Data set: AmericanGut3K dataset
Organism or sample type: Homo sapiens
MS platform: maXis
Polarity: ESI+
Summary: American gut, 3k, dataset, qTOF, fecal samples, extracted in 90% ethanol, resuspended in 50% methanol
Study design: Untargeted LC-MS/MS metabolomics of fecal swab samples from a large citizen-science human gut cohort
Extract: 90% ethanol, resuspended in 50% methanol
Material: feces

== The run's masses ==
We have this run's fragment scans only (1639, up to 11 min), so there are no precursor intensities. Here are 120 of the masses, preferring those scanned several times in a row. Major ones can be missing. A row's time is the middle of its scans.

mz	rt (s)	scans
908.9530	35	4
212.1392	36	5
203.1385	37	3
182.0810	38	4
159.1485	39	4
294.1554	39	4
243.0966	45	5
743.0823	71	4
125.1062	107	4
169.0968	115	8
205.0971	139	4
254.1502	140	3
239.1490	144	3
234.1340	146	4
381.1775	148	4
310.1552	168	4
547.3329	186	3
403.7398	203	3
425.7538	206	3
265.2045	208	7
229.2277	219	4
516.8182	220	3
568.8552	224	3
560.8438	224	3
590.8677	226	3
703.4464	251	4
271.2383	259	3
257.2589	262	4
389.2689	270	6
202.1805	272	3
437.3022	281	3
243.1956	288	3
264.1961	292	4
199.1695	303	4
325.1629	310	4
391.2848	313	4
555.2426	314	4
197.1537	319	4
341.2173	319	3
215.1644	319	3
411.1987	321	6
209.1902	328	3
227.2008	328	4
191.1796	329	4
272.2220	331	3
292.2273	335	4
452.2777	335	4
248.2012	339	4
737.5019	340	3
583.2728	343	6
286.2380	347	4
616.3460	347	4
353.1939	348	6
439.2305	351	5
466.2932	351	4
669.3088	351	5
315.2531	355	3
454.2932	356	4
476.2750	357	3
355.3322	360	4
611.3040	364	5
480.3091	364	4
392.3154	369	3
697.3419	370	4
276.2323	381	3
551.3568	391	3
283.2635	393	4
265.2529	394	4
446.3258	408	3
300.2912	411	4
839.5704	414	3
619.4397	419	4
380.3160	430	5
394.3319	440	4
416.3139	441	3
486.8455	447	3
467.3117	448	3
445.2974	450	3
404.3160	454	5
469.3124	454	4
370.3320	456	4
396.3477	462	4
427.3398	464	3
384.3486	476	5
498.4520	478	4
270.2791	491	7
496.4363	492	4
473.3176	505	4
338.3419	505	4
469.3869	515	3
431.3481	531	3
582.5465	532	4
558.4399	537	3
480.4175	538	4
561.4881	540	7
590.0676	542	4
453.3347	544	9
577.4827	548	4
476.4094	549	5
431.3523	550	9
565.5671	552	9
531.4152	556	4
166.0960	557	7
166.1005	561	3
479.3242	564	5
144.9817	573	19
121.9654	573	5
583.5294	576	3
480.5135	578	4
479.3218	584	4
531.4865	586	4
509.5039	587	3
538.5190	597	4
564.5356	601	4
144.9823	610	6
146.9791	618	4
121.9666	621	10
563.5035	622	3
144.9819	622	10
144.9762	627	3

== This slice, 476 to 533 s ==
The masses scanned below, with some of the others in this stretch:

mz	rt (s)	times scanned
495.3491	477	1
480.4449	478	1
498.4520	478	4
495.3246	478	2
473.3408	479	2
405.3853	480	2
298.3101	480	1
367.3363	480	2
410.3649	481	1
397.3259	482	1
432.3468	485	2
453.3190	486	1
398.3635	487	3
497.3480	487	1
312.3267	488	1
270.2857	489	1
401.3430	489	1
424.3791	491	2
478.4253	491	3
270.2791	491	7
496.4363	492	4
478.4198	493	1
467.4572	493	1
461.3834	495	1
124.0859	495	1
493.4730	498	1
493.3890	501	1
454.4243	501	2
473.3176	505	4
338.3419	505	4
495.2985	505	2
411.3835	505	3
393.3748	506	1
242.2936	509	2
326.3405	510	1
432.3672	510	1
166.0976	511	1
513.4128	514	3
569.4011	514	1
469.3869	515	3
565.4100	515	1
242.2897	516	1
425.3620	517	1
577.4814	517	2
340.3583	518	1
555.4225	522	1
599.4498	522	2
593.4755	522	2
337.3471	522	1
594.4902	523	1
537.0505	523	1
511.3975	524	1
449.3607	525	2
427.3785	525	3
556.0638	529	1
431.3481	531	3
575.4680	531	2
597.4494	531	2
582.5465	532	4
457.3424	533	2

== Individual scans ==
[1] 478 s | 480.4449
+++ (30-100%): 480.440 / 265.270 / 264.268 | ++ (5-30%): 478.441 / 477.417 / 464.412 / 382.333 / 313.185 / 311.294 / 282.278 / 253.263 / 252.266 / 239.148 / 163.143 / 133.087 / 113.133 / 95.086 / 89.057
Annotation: By mass alone: 95.086 C7H11+. Formula: undetermined. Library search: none.

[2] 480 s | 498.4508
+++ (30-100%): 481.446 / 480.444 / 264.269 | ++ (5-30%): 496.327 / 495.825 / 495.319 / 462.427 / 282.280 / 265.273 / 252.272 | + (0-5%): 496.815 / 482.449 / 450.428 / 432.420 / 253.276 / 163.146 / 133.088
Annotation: Composition C30H60NO4+; not identified further.

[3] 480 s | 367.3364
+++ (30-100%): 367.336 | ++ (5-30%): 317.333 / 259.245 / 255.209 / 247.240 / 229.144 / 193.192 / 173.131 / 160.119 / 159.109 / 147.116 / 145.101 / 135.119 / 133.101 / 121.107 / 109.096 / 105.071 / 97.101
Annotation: Tentative composition C27H43+.

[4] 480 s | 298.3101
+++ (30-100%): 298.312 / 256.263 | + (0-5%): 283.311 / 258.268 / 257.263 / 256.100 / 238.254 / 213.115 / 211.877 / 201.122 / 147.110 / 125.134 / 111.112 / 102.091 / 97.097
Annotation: Losses from the precursor: C3H6 to 256.263. C19H40NO+; most likely C19H39NO as [M+H]+. No structure assigned. Confidence 0.91. Likely class: Fatty Acyls. A better scan would help confirm this.
Ranked candidates for C19H39NO [M+H]+: Hexadecanoic acid propylamide, CCCCCCCCCCCCCCCC(=O)NCCC: 20%; N,N-dimethylheptadecanamide, CCCCCCCCCCCCCCCCC(=O)N(C)C: 10%; none of these: 70%

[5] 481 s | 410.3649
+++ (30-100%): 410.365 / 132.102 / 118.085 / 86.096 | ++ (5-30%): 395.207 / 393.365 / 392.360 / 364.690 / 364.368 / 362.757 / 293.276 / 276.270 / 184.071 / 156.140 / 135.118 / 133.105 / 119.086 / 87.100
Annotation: By mass alone: 132.102 C6H14NO2+, 119.086 C9H11+, 86.096 C5H12N+. Formula: undetermined. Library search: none.

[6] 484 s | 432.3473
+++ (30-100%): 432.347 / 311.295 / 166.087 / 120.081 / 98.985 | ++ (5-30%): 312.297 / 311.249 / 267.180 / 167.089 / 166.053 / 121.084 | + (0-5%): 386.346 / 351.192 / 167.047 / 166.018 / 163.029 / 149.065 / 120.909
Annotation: Composition C27H46NO3+; not identified further. A better scan would help confirm this.

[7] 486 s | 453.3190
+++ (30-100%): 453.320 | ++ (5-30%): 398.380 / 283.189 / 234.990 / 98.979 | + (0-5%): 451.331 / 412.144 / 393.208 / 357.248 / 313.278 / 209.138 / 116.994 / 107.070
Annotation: Tentative composition C24H46NaO6+. A better scan would help confirm this.

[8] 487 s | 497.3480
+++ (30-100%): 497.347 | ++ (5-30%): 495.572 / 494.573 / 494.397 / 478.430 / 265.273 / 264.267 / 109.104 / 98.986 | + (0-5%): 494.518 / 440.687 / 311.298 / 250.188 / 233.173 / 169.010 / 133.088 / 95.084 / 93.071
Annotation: Formula: undetermined. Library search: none.

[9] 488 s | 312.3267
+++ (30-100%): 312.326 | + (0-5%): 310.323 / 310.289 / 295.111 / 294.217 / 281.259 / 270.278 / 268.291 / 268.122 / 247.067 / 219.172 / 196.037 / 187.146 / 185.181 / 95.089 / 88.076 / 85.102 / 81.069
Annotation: Tentative composition C20H42NO+.

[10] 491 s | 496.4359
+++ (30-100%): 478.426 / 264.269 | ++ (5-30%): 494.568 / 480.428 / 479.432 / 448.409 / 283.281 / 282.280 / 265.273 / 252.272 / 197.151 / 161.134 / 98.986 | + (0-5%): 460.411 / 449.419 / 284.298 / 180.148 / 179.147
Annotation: Tentative composition C30H58NO4+. Another ion of the same compound would help confirm this. Confidence 0.74.

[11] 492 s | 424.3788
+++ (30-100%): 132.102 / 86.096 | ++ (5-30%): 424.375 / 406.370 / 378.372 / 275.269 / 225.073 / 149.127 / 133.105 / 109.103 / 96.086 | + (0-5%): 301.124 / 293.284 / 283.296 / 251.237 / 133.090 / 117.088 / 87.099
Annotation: C26H50NO3+; most likely C26H49NO3 as [M+H]+. No structure assigned. Confidence 0.88. Likely class: Carboxylic acids and derivatives. A better scan would help confirm this.

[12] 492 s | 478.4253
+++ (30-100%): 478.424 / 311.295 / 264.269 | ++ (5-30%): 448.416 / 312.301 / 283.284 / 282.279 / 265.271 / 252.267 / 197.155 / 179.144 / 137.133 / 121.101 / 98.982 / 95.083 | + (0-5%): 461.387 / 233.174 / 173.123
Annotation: Level 3: Cer 18:1;O2/12:2 | C30H55NO3 | [M+H]+.

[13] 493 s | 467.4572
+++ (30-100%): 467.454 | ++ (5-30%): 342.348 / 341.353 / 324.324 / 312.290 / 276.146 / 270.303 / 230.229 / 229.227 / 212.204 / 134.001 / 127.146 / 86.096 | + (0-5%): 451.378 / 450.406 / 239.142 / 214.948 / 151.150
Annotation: Composition C29H59N2O2+; not identified further. A better scan would help confirm this.

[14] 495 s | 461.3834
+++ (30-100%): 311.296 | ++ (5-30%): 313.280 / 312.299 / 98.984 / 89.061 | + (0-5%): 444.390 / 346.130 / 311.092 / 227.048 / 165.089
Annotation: Composition C26H53O6+; not identified further. A better scan would help confirm this.

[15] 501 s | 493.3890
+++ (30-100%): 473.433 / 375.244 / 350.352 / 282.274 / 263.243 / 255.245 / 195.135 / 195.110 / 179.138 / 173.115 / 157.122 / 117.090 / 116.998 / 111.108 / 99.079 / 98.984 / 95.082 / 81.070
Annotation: By mass alone: 157.122 C9H17O2+, 81.070 C6H9+. Formula: undetermined. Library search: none.

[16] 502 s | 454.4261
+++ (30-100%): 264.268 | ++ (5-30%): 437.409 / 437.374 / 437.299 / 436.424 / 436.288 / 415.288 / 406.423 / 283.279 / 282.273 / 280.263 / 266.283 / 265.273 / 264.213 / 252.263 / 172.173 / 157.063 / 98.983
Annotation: Likely the lipid Cer 28:1;O2 (C28H55NO3, [M+H]+).

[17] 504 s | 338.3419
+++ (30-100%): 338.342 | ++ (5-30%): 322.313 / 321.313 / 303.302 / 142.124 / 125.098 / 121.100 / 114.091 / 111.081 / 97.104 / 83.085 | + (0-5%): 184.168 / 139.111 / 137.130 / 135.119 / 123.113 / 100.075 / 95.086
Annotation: Composition C22H44NO+; not identified further.

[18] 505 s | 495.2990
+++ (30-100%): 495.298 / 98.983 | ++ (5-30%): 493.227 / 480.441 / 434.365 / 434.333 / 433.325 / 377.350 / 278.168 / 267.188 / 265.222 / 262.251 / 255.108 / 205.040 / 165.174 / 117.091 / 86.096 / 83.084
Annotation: By mass alone: 117.091 C6H13O2+. Formula: undetermined. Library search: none.

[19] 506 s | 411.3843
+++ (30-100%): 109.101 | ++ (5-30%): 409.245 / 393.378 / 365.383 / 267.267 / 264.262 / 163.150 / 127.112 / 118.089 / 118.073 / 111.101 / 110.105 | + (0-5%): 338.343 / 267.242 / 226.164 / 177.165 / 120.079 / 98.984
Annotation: Composition C26H51O3+; not identified further. A better scan would help confirm this. Confidence 0.92.
Ranked candidates for C26H50O3 [M+H]+: 4-(oxolan-2-yl)butan-2-yl octadecanoate, CCCCCCCCCCCCCCCCCC(=O)OC(C)CCC1CCCO1: 11%; octyl (Z,12R)-12-hydroxyoctadec-9-enoate, CCCCCCCCOC(=O)CCCCCCCC=CCC(O)CCCCCC: 3%; none of these: 86%

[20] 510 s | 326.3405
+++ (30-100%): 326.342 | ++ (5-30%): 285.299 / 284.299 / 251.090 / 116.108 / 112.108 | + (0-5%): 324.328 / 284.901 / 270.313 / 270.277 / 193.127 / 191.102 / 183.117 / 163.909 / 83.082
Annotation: Losses from the precursor: C4H8 to 270.277. Composition C21H44NO+; not identified further. A better scan would help confirm this.

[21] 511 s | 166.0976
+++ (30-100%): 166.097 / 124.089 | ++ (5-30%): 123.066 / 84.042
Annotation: C8H12N3O+; most likely C8H11N3O as [M+H]+. No structure assigned.

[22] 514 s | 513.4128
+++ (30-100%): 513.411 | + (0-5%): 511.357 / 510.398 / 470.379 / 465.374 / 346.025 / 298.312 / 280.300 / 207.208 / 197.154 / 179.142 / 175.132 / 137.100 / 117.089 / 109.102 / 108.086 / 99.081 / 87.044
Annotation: Tentative composition C28H58NaO6+. Another ion of the same compound would help confirm this.

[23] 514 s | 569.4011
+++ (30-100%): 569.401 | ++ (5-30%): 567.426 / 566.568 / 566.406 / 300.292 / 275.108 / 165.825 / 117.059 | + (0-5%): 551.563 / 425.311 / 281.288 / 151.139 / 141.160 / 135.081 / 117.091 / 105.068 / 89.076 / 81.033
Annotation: Tentative composition C30H58NaO8+. A better scan would help confirm this.

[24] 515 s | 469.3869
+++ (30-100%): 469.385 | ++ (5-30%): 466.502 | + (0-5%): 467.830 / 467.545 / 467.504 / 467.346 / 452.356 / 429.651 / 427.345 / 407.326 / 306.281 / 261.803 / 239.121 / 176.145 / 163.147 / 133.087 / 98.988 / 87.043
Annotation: Tentative composition C26H54NaO5+. Another ion of the same compound would help confirm this.

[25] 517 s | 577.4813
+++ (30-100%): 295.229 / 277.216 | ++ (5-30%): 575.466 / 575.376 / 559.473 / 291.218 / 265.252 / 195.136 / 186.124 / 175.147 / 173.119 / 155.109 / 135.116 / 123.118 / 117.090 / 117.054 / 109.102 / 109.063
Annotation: Composition C36H65O5+; not identified further. A better scan would help confirm this.

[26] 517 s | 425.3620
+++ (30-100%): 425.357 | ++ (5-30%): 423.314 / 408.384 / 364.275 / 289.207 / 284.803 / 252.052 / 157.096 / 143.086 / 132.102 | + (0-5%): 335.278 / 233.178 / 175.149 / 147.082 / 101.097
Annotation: By mass alone: 143.086 C11H11+, 132.102 C6H14NO2+. Formula: undetermined. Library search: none.

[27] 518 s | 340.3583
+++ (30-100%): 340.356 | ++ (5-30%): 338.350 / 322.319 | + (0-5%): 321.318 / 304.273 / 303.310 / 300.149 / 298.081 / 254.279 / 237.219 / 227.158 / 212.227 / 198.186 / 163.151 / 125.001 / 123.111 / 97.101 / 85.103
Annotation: Tentative composition C22H46NO+. A better scan would help confirm this.

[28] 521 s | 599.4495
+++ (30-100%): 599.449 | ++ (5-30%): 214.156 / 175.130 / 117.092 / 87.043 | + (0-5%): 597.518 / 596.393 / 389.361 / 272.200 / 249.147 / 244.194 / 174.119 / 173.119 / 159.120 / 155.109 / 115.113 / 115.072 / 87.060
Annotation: Tentative composition C34H63O8+. A better scan would help confirm this.

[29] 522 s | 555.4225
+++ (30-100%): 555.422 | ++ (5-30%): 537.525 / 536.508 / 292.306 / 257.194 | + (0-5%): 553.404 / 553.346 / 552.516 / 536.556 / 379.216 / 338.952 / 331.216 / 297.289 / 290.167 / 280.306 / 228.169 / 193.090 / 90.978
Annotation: Composition C30H60NaO7+; not identified further. A better scan would help confirm this.

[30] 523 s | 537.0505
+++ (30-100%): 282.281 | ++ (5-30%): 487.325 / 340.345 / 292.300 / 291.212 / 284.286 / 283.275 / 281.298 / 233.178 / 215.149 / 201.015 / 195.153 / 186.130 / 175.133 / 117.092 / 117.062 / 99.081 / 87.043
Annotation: By mass alone: 99.081 C6H11O+. Formula: undetermined. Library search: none.

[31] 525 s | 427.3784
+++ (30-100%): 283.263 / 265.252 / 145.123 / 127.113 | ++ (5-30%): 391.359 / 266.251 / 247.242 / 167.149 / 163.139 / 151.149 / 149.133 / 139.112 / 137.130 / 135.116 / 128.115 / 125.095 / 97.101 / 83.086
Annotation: Composition C26H51O4+; not identified further. A better scan would help confirm this. Confidence 0.91.

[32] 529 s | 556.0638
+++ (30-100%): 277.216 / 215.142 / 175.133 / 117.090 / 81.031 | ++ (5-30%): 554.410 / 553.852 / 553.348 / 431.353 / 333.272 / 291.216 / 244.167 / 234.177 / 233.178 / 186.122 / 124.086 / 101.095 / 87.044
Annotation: By mass alone: 124.086 C6H10N3+, 117.090 C6H13O2+, 87.044 C4H7O2+. Formula: undetermined. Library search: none.

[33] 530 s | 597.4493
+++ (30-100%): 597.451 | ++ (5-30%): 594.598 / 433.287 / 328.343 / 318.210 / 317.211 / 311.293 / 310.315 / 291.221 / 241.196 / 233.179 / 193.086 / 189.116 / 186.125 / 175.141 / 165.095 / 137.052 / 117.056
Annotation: Tentative composition C36H62NaO5+. Another ion of the same compound would help confirm this.

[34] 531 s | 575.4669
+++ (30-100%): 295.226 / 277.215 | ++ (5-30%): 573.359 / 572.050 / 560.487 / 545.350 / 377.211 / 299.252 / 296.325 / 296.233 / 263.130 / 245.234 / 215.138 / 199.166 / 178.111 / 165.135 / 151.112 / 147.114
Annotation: Tentative composition C36H63O5+.

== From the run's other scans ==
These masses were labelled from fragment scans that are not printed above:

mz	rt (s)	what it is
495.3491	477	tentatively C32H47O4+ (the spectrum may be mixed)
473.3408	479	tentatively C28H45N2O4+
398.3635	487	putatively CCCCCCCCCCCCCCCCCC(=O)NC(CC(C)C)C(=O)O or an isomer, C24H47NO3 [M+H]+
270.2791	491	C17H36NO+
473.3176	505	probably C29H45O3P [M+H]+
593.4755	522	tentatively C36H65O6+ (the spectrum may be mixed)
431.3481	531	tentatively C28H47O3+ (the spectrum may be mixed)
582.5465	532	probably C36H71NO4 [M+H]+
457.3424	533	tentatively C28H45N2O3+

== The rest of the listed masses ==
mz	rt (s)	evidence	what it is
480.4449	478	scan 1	no label
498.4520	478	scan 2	probably C30H60NO4+
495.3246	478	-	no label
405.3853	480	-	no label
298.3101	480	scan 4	probably C19H39NO [M+H]+
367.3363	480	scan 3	tentatively C27H43+
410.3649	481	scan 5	no label
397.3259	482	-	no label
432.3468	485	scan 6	probably C27H46NO3+
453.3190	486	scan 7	tentatively C24H46NaO6+
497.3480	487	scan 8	no label
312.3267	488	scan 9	tentatively C20H42NO+
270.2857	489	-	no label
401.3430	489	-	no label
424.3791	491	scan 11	probably C26H49NO3 [M+H]+
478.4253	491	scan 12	Cer 18:1;O2/12:2, C30H55NO3 [M+H]+
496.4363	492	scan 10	tentatively C30H58NO4+
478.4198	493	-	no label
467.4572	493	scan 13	probably C29H59N2O2+
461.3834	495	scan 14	probably C26H53O6+
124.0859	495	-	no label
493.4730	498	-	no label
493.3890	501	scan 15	no label
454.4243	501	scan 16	likely Cer 28:1;O2, C28H55NO3 [M+H]+
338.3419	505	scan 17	probably C22H44NO+
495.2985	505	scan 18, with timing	probably [M+Na]+ of the molecule that gives 473.3176 (C29H45O3P)
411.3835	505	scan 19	probably C26H51O3+
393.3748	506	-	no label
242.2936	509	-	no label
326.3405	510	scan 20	probably C21H44NO+
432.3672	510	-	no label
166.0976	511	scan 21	probably C8H11N3O [M+H]+
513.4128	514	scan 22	tentatively C28H58NaO6+
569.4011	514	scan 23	tentatively C30H58NaO8+
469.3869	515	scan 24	tentatively C26H54NaO5+
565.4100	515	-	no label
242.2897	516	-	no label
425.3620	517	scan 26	no label
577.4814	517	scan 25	probably C36H65O5+
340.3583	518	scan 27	tentatively C22H46NO+
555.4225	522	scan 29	probably C30H60NaO7+
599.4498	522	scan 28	tentatively C34H63O8+
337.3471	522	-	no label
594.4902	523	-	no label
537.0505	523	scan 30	no label
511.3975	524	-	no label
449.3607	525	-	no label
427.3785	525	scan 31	probably C26H51O4+
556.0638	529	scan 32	no label
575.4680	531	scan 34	tentatively C36H63O5+
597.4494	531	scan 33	tentatively C36H62NaO5+

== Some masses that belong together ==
- At 505 s, 2 masses probably come from one molecule, C29H45O3P: 473.3176 [M+H]+ and 495.2985 [M+Na]+.